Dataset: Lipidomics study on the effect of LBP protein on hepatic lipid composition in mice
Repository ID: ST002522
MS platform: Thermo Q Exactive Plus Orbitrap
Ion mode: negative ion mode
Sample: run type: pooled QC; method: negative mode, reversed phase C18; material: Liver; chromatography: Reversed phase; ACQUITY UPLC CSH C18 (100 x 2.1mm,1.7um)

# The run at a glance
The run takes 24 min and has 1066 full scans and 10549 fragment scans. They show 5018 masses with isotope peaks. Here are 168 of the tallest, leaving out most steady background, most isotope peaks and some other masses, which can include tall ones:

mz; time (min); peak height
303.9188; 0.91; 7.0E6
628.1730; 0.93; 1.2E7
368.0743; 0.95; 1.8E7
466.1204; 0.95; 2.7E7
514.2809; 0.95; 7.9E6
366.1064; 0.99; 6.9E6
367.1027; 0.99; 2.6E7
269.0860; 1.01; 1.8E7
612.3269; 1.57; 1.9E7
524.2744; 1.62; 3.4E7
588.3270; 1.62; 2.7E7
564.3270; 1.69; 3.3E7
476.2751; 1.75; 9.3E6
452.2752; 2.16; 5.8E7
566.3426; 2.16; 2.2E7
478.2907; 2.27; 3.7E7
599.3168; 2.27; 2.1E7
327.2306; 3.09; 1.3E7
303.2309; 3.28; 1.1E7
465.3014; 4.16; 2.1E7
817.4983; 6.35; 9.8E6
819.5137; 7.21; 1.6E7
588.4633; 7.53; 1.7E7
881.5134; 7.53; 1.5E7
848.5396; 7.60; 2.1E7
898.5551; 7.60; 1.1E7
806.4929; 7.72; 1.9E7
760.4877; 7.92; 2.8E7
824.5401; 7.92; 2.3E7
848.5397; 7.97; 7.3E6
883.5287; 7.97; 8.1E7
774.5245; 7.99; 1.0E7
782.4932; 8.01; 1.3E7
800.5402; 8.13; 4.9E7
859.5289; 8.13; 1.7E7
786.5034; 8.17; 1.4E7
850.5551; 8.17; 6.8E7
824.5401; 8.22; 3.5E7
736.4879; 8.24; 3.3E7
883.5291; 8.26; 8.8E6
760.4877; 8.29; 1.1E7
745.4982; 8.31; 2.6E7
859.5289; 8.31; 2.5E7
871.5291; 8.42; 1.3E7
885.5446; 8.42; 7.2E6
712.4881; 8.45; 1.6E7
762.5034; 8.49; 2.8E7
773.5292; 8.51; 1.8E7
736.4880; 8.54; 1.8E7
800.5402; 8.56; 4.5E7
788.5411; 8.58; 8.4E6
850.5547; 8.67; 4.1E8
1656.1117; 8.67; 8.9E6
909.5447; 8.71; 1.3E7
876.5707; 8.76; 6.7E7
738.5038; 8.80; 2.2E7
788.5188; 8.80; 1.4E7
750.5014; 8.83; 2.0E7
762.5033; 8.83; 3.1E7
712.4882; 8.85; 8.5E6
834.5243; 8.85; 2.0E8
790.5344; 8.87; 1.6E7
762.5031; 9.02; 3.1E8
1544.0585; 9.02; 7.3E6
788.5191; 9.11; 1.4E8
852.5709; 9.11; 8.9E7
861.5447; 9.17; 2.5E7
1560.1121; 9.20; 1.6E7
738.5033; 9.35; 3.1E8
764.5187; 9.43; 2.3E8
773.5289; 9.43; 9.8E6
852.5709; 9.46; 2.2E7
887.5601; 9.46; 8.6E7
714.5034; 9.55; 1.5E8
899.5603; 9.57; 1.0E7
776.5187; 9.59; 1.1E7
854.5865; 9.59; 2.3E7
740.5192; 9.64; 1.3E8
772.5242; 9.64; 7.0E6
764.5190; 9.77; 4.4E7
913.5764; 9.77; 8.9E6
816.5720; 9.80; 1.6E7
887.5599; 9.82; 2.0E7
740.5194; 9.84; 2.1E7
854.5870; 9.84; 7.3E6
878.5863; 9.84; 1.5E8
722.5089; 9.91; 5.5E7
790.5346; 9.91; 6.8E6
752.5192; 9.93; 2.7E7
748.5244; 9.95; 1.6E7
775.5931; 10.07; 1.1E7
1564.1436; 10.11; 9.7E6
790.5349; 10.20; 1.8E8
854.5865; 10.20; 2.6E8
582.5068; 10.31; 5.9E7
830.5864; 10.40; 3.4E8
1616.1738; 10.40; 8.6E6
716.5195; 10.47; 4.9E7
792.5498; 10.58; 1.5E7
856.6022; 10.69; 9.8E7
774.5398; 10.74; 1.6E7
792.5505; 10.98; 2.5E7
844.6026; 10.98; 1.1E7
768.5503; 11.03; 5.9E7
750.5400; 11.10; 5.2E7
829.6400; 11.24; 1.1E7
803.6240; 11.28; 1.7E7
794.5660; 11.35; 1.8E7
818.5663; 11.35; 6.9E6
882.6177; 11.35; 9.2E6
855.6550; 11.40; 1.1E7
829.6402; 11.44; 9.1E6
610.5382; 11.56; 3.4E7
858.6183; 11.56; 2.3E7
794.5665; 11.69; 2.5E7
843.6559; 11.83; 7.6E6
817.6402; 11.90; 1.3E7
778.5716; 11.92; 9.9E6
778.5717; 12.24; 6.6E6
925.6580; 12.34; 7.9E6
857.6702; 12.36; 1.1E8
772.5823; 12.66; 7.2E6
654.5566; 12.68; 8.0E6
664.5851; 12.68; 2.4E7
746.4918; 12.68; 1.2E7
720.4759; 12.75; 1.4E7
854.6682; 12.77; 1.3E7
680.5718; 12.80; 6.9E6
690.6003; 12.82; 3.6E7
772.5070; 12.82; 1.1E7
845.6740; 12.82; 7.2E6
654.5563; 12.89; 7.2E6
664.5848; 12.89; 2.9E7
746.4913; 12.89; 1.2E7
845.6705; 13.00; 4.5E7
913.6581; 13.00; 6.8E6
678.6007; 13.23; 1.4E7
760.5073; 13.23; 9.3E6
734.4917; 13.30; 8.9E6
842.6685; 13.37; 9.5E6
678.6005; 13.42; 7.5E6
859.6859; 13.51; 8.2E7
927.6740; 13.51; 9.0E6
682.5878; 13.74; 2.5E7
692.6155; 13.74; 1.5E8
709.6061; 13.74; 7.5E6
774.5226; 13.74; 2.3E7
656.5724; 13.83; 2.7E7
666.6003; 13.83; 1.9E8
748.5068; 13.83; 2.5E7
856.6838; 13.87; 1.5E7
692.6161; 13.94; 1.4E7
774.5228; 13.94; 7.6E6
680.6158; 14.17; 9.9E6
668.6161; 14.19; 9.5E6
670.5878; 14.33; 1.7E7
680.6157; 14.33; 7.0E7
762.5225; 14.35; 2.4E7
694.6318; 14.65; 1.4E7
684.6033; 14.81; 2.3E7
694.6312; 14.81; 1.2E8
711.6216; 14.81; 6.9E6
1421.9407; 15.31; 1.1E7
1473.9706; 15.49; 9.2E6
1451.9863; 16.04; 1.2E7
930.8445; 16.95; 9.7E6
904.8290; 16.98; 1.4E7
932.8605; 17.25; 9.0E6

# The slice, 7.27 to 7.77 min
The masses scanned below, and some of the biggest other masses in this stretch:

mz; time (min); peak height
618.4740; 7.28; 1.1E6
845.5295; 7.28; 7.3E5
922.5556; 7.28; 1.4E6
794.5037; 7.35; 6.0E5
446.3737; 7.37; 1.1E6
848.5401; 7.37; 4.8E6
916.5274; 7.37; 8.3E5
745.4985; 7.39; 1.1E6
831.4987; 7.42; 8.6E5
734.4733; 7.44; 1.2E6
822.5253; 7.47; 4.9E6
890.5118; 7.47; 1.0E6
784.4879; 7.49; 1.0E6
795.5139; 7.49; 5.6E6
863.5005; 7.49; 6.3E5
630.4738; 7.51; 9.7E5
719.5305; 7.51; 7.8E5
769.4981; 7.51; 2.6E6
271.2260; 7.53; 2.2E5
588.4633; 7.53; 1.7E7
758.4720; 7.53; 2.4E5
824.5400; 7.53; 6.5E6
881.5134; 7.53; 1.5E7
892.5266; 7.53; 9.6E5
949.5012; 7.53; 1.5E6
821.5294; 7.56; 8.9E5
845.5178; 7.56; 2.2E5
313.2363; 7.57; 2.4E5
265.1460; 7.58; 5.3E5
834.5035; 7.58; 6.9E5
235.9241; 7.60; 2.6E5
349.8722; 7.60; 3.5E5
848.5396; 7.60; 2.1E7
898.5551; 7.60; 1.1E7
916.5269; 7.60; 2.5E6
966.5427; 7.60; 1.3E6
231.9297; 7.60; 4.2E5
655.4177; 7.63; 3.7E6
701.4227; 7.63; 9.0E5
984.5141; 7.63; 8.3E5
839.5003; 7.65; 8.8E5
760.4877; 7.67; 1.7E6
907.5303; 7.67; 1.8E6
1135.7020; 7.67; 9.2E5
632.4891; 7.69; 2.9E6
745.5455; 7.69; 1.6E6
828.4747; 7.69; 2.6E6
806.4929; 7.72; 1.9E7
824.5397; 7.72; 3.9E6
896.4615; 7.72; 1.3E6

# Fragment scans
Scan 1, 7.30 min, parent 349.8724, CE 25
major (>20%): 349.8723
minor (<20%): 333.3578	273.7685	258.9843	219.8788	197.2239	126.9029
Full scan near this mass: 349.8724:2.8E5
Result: Likely inorganic or metal-containing ion.

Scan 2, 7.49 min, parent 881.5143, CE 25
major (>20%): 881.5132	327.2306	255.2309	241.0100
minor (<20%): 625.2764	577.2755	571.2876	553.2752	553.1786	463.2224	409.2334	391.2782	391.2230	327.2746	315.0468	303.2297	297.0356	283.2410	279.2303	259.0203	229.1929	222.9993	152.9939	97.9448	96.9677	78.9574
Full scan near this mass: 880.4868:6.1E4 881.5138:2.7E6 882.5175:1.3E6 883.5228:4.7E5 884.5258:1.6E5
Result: Lipid: PI 16:0_22:6 (C47H79O13P, [M-H]-). Chain lengths come from the fragments; sn-positions and double-bond positions are open.
Peak formulas, by exact mass: m/z 881.5132 C47H78O13P- (precursor) | m/z 571.2876 C32H43O9- | m/z 553.2752 C25H46O11P- | m/z 463.2224 C25H36O6P- | m/z 409.2334 C19H38O7P- | m/z 391.2230 C19H36O6P- | m/z 327.2306 C22H31O2- | m/z 315.0468 C9H16O10P- | m/z 303.2297 C20H31O2- | m/z 297.0356 C9H14O9P- | m/z 283.2410 C21H31- | m/z 279.2303 C18H31O2- | m/z 259.0203 C6H12O9P- | m/z 255.2309 C16H31O2- | m/z 241.0100 C6H10O8P- | m/z 222.9993 C6H8O7P- | m/z 152.9939 C3H6O5P-

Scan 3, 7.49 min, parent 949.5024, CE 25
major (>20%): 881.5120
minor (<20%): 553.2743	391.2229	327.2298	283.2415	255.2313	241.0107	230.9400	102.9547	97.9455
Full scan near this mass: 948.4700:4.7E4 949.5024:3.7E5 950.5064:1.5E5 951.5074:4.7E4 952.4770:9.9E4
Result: Appears at about the same time as scan 2, and together they fit one molecule, C47H79O13P, as [M-H]- there and [M-H+HCOONa]- here. [M-H+HCOONa]- of PI 38:6, C47H79O13P. Another ion of the same compound would help confirm this.
Peak formulas, by exact mass: m/z 327.2298 C22H31O2- | m/z 283.2415 C21H31- | m/z 255.2313 C16H31O2-

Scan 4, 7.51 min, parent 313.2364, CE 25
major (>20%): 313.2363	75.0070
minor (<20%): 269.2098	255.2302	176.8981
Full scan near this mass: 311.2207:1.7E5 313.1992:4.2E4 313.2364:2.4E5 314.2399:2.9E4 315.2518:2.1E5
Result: Best ion formula, uncertain: C18H33O4-.

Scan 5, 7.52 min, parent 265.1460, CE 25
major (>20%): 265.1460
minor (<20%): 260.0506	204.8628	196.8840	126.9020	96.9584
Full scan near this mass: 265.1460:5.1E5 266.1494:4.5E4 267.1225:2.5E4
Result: Likely inorganic or metal-containing ion. A better scan would help confirm this.

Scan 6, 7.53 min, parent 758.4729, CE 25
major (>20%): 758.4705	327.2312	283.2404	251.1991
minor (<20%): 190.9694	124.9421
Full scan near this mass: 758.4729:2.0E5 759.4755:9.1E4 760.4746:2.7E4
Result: Probably PE 38:8, C43H70NO8P, as [M-H]-.
Peak formulas, by exact mass: m/z 758.4705 C43H69NO8P- (precursor) | m/z 327.2312 C22H31O2- | m/z 283.2404 C21H31- | m/z 251.1991 C16H27O2-

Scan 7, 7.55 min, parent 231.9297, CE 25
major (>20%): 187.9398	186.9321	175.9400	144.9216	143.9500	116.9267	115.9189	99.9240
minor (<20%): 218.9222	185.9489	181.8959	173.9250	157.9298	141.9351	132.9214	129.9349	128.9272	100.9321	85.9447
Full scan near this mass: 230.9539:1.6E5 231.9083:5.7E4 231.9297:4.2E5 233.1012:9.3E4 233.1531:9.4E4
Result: Likely inorganic or metal-containing ion.

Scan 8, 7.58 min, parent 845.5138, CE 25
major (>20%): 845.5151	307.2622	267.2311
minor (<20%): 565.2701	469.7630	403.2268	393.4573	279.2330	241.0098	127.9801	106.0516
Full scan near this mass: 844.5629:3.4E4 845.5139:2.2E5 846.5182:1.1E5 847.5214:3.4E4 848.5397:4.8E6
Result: [M-H]- of PI 35:3, C44H79O13P.

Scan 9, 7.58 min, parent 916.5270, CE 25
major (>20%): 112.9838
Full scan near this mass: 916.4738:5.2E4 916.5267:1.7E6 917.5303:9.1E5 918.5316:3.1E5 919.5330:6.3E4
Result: Composition C48H80NNaO12P-; not identified further. Another ion of the same compound would help confirm this.
Peak formulas, by exact mass: m/z 112.9838 C2H2NaO4-

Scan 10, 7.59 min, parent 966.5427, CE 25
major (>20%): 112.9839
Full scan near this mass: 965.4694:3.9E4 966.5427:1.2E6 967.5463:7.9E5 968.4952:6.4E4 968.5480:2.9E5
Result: Composition C52H82NNaO12P-; not identified further. Another ion of the same compound would help confirm this.
Peak formulas, by exact mass: m/z 112.9839 C2H2NaO4-

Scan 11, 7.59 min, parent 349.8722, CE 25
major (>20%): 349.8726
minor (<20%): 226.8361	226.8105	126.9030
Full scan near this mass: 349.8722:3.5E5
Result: Likely inorganic or metal-containing ion. A better scan would help confirm this.

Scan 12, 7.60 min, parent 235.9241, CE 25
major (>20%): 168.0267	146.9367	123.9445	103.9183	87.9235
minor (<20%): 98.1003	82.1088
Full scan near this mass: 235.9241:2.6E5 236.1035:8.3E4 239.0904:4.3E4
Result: Likely inorganic or metal-containing ion.

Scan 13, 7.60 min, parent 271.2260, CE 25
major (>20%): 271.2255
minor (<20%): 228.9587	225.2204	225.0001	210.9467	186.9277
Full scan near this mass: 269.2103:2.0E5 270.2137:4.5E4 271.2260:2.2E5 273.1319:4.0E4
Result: Best ion formula, uncertain: C16H31O3-.

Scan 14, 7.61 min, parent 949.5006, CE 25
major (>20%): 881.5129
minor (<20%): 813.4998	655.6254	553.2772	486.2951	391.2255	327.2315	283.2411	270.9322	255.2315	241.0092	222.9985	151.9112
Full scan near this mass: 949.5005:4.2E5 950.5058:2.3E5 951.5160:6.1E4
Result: Comes out with scan 2, and the two masses fit one molecule, C47H79O13P, as [M-H]- there and [M-H+HCOONa]- here. Probably PI 38:6, C47H79O13P, as [M-H+HCOONa]-. Another ion of the same compound would help confirm this.
Peak formulas, by exact mass: m/z 881.5129 C47H78O13P- loss of CHNaO2 | m/z 553.2772 C32H41O8- | m/z 391.2255 C26H31O3- | m/z 283.2411 C21H31- | m/z 255.2315 C16H31O2-

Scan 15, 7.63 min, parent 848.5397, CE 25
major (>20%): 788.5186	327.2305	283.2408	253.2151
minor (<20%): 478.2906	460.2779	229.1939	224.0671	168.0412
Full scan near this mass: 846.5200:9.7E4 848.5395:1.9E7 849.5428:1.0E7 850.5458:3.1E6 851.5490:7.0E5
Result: [M+HCOO]- of PC 16:1_22:6, C46H78NO8P (rule-based lipid annotation).
Peak formulas, by exact mass: m/z 788.5186 C45H75NO8P- loss of C2H4O2 | m/z 478.2906 C23H45NO7P- | m/z 327.2305 C22H31O2- | m/z 283.2408 C21H31- | m/z 253.2151 C16H29O2- | m/z 168.0412 C4H11NO4P-

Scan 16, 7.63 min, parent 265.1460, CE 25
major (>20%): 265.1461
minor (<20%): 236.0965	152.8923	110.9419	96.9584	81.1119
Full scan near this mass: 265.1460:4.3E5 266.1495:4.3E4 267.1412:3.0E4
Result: Likely inorganic or metal-containing ion. A better scan would help confirm this.

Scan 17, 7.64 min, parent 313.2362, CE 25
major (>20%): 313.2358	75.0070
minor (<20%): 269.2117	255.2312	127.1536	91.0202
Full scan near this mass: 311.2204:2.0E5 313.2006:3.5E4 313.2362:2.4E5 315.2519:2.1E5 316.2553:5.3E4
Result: Best ion formula, uncertain: C18H33O4-. A better scan would help confirm this.

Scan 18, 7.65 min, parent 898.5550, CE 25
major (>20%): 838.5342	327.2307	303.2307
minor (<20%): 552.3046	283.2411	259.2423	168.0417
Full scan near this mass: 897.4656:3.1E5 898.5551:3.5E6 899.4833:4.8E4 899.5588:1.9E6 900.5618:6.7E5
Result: The fragments point to phosphatidylcholine: PC 20:4_22:6, C50H80NO8P, [M+HCOO]-. Chain lengths come from the fragments; sn-positions and double-bond positions are open.
Peak formulas, by exact mass: m/z 838.5342 C49H77NO8P- loss of C2H4O2 | m/z 552.3046 C29H47NO7P- | m/z 327.2307 C22H31O2- | m/z 303.2307 C20H31O2- | m/z 283.2411 C21H31-

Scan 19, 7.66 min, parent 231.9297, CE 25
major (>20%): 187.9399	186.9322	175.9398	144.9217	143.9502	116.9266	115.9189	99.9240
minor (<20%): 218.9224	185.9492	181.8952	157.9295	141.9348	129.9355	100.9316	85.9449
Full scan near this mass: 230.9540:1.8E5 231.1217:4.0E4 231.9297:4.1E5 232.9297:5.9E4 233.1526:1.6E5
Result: Likely inorganic or metal-containing ion.

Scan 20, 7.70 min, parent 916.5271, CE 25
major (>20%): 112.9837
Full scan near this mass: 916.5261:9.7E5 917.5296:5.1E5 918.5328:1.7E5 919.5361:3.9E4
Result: Appears at about the same time as scan 15, and the two masses fit one molecule, C46H78NO8P, as [M+HCOO]- there and [M+HCOO+HCOONa]- here. The ion is then C48H80NNaO12P-.

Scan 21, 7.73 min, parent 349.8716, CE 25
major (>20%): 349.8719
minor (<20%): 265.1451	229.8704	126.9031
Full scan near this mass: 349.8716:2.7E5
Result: Likely inorganic or metal-containing ion. A better scan would help confirm this.

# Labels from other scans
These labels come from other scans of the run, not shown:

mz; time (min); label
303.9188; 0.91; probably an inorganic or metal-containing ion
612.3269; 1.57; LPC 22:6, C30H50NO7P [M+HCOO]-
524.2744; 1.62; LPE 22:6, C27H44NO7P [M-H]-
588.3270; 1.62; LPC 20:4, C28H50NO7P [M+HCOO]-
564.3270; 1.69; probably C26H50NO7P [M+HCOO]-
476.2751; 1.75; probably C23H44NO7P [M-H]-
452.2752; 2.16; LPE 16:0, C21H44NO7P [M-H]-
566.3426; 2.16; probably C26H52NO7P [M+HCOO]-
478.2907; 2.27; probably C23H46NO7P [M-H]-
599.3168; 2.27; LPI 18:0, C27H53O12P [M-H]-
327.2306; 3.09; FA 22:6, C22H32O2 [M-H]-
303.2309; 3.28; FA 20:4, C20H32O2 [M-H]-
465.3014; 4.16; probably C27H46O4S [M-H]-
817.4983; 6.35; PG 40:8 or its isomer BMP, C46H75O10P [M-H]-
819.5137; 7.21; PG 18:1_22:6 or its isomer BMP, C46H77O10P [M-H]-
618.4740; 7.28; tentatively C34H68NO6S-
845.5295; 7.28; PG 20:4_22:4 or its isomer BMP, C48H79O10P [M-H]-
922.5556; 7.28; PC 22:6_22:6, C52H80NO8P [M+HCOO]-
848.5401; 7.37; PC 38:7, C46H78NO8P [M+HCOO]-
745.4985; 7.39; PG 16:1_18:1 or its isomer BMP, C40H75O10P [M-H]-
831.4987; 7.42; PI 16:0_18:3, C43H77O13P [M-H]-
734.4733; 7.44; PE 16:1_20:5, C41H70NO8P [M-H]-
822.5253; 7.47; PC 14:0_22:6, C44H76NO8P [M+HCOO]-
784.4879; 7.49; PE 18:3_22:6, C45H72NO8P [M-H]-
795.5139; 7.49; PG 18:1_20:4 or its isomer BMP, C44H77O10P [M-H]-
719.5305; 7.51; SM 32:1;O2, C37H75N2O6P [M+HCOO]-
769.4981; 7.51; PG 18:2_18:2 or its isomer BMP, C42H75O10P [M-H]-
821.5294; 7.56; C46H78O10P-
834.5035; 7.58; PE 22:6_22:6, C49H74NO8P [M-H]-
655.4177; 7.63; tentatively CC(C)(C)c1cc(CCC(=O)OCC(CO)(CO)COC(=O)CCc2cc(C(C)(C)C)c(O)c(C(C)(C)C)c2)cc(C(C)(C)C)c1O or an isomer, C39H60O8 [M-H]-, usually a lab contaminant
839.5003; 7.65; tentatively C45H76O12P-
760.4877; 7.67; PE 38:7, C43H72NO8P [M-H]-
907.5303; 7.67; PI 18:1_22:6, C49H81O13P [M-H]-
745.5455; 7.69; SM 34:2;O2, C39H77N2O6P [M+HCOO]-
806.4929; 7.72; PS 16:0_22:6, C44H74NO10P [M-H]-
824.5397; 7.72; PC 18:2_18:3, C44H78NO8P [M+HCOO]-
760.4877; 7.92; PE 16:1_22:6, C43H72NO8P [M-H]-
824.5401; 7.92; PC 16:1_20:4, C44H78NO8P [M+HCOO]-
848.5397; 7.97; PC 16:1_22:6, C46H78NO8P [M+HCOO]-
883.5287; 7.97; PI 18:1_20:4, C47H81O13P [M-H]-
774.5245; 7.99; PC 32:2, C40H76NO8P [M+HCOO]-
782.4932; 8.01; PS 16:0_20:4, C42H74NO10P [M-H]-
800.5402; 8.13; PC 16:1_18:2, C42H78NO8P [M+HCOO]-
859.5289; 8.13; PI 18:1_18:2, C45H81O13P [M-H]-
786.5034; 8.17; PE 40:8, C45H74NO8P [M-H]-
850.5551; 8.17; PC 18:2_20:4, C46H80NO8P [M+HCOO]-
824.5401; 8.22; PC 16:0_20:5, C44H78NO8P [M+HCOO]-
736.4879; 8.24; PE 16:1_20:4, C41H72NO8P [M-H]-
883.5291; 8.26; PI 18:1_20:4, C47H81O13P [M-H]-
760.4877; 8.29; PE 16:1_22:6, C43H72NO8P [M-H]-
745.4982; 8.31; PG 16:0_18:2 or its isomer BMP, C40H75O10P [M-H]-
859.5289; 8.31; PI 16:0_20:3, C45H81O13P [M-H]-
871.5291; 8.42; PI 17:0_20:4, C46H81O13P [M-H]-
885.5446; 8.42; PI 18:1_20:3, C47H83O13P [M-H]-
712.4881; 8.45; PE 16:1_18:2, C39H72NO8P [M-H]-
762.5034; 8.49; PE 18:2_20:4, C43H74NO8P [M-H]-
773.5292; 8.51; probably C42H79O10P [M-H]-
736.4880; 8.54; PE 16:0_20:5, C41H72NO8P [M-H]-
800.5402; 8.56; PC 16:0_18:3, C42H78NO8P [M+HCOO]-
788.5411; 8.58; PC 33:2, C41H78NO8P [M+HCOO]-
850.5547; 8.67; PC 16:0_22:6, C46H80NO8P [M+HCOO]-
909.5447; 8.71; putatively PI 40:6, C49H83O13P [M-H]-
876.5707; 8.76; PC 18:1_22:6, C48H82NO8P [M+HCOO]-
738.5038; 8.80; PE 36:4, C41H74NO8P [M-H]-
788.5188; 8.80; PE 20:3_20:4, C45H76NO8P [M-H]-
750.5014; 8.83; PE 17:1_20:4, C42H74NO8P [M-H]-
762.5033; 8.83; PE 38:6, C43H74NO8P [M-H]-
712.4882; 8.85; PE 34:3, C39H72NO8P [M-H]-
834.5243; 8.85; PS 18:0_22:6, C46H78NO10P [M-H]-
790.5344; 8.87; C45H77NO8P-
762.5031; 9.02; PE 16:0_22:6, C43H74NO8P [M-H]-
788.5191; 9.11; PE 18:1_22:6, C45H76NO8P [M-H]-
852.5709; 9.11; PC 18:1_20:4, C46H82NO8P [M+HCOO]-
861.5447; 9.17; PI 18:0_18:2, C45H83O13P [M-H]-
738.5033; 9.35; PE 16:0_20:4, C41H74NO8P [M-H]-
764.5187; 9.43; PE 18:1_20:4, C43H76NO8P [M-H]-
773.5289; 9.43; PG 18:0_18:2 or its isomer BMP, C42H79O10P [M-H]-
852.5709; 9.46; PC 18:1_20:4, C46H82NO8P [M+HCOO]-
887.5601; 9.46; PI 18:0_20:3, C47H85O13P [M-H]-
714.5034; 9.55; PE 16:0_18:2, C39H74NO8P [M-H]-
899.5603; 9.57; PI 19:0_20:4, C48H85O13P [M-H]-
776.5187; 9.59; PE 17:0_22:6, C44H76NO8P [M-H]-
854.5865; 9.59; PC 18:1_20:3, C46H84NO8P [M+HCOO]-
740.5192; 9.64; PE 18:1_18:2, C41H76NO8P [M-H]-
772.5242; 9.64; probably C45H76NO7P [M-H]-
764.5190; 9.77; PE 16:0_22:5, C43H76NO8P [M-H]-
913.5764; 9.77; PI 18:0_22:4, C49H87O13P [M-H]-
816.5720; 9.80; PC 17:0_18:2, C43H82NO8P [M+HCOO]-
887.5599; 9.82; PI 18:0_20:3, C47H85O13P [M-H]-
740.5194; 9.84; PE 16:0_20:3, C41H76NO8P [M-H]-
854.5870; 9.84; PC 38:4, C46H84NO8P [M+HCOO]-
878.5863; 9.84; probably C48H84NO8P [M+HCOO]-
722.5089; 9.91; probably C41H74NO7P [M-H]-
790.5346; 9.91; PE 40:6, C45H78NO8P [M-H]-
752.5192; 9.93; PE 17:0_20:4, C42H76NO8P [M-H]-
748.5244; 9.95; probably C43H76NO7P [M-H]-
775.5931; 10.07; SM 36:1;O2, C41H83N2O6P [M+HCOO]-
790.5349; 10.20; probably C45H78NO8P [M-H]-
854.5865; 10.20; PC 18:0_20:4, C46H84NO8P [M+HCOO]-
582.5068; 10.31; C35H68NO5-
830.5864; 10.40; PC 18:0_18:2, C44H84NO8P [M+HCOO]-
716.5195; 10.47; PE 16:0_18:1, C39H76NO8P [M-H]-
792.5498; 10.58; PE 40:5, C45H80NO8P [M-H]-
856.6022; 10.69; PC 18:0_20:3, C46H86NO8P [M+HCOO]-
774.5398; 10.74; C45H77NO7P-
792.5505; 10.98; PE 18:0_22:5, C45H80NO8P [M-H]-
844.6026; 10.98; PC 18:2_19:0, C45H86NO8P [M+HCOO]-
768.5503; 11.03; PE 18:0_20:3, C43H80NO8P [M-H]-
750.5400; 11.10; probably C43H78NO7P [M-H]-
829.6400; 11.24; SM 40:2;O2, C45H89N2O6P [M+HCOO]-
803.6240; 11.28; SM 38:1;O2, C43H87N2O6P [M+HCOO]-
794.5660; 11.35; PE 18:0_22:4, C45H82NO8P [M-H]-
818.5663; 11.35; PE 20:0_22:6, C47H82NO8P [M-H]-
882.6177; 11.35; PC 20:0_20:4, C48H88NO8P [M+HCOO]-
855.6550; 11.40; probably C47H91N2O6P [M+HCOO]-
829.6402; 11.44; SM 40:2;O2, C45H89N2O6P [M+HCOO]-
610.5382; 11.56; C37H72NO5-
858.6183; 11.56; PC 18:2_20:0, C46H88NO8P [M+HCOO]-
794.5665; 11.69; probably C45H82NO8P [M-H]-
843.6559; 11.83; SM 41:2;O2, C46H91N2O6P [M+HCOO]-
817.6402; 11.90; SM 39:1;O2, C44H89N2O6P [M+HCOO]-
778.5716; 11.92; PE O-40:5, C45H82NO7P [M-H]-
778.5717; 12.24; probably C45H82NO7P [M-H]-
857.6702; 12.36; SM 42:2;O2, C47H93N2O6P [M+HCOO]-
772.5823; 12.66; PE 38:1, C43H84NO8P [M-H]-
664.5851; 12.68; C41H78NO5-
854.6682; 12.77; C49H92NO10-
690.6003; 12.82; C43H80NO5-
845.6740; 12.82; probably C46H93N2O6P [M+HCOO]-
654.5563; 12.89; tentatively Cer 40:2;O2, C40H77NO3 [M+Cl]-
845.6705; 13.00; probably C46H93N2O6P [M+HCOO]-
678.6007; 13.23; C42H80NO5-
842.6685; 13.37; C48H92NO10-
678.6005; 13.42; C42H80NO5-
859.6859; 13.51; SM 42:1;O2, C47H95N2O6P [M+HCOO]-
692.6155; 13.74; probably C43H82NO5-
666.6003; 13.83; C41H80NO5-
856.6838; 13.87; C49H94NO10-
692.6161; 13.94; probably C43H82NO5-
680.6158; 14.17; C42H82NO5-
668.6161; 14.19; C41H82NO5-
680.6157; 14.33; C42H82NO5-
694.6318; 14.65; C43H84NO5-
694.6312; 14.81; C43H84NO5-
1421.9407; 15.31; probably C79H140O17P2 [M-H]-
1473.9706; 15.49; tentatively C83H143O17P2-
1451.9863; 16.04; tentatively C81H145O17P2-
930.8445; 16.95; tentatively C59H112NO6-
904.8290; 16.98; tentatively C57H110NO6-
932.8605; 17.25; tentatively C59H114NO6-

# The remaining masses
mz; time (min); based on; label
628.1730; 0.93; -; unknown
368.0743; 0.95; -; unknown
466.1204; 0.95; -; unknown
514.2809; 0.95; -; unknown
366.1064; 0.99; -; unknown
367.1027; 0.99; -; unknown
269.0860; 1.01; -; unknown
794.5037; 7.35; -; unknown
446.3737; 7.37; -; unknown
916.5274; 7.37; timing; probably [M+HCOO+HCOONa]- of the molecule that gives 848.5401 (PC 38:7)
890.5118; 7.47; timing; probably [M+HCOO+HCOONa]- of the molecule that gives 822.5253 (PC 14:0_22:6)
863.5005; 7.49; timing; probably [M-H+HCOONa]- of the molecule that gives 795.5139 (PG 18:1_20:4 or its isomer BMP)
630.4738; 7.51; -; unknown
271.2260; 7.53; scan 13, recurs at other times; tentatively C16H31O3- (perhaps background, or a peak's tail)
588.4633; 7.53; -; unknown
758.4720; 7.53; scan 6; likely PE 38:8, C43H70NO8P [M-H]-
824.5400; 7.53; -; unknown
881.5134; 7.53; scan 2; PI 16:0_22:6, C47H79O13P [M-H]-
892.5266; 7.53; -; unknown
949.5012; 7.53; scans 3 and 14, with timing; probably [M-H+HCOONa]- of the molecule that gives 881.5134 (PI 16:0_22:6)
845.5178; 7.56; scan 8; likely PI 35:3, C44H79O13P [M-H]-
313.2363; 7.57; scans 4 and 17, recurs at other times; tentatively C18H33O4- (perhaps background, or a peak's tail)
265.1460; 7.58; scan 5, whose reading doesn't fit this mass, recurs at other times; unknown (perhaps background, or a peak's tail)
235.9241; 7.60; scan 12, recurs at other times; probably an inorganic or metal-containing ion (perhaps background, or a peak's tail)
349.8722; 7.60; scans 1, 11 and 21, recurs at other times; probably an inorganic or metal-containing ion (perhaps background, or a peak's tail)
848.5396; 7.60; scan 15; PC 16:1_22:6, C46H78NO8P [M+HCOO]-
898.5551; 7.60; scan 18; PC 20:4_22:6, C50H80NO8P [M+HCOO]-
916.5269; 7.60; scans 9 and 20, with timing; probably [M+HCOO+HCOONa]- of the molecule that gives 848.5396 (PC 16:1_22:6)
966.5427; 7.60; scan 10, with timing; probably [M+HCOO+HCOONa]- of the molecule that gives 898.5551 (PC 20:4_22:6)
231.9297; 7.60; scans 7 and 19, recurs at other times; probably an inorganic or metal-containing ion (perhaps background, or a peak's tail)
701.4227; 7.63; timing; probably [M+HCOO]- of the molecule that gives 655.4177 (C39H60O8), usually a lab contaminant
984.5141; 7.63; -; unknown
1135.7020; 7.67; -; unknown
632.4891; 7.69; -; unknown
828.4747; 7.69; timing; probably [M+Na-2H]- of the molecule that gives 806.4929 (PS 16:0_22:6)
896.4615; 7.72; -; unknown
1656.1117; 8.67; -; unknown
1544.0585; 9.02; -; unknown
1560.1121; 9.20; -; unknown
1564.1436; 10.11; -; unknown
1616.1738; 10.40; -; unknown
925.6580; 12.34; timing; probably [M+HCOO+HCOONa]- of the molecule that gives 857.6702 (SM 42:2;O2)
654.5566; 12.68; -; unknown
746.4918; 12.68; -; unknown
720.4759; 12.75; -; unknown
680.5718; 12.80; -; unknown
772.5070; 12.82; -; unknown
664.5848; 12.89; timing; probably [M+HCOO]- of the molecule that gives 654.5563 (tentatively Cer 40:2;O2)
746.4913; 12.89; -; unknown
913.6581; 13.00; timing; probably [M+HCOO+HCOONa]- of the molecule that gives 845.6705 (C46H93N2O6P)
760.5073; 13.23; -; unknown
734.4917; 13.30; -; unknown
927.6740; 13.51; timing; probably [M+HCOO+HCOONa]- of the molecule that gives 859.6859 (SM 42:1;O2)
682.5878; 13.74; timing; probably [M+Cl]- of the molecule that gives 692.6155 (C42H81NO3)
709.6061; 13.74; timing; probably [M+NO3]- of the molecule that gives 692.6155 (C42H81NO3)
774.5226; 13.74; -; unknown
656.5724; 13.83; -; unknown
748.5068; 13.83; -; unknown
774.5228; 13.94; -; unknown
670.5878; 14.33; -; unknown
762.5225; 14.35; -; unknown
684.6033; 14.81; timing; probably [M+Cl]- of the molecule that gives 694.6312 (C42H83NO3)
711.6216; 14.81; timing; probably [M+NO3]- of the molecule that gives 694.6312 (C42H83NO3)

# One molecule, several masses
- At 7.37 min, 2 masses probably come from one molecule, PC 38:7 (C46H78NO8P): 848.5401 [M+HCOO]- and 916.5274 [M+HCOO+HCOONa]-.
- At 7.47 min, 2 masses probably come from one molecule, PC 14:0_22:6 (C44H76NO8P): 822.5253 [M+HCOO]- and 890.5118 [M+HCOO+HCOONa]-.
- At 7.49 min, 2 masses probably come from one molecule, PG 18:1_20:4 or its isomer BMP (C44H77O10P): 795.5139 [M-H]- and 863.5005 [M-H+HCOONa]-.
- At 7.53 min, 2 masses probably come from one molecule, PI 16:0_22:6 (C47H79O13P): 881.5134 [M-H]- and 949.5012 [M-H+HCOONa]-.
- At 7.60 min, 2 masses probably come from one molecule, PC 16:1_22:6 (C46H78NO8P): 848.5396 [M+HCOO]- and 916.5269 [M+HCOO+HCOONa]-.
- At 7.60 min, 2 masses probably come from one molecule, PC 20:4_22:6 (C50H80NO8P): 898.5551 [M+HCOO]- and 966.5427 [M+HCOO+HCOONa]-.
- At 7.63 min, 2 masses probably come from one molecule, tentatively CC(C)(C)c1cc(CCC(=O)OCC(CO)(CO)COC(=O)CCc2cc(C(C)(C)C)c(O)c(C(C)(C)C)c2)cc(C(C)(C)C)c1O or an isomer (C39H60O8), usually a lab contaminant: 655.4177 [M-H]- and 701.4227 [M+HCOO]-.
- At 7.72 min, 2 masses probably come from one molecule, PS 16:0_22:6 (C44H74NO10P): 806.4929 [M-H]- and 828.4747 [M+Na-2H]-.
- At 12.36 min, 2 masses probably come from one molecule, SM 42:2;O2 (C47H93N2O6P): 857.6702 [M+HCOO]- and 925.6580 [M+HCOO+HCOONa]-.
- At 12.89 min, 2 masses probably come from one molecule, tentatively Cer 40:2;O2 (C40H77NO3): 654.5563 [M+Cl]- and 664.5848 [M+HCOO]-.
- At 13.00 min, 2 masses probably come from one molecule, C46H93N2O6P: 845.6705 [M+HCOO]- and 913.6581 [M+HCOO+HCOONa]-.
- At 13.51 min, 2 masses probably come from one molecule, SM 42:1;O2 (C47H95N2O6P): 859.6859 [M+HCOO]- and 927.6740 [M+HCOO+HCOONa]-.
- At 13.74 min, 3 masses probably come from one molecule, C42H81NO3: 692.6155 [M+HCOO]-, 682.5878 [M+Cl]- and 709.6061 [M+NO3]-.
- At 14.81 min, 3 masses probably come from one molecule, C42H83NO3: 694.6312 [M+HCOO]-, 684.6033 [M+Cl]- and 711.6216 [M+NO3]-.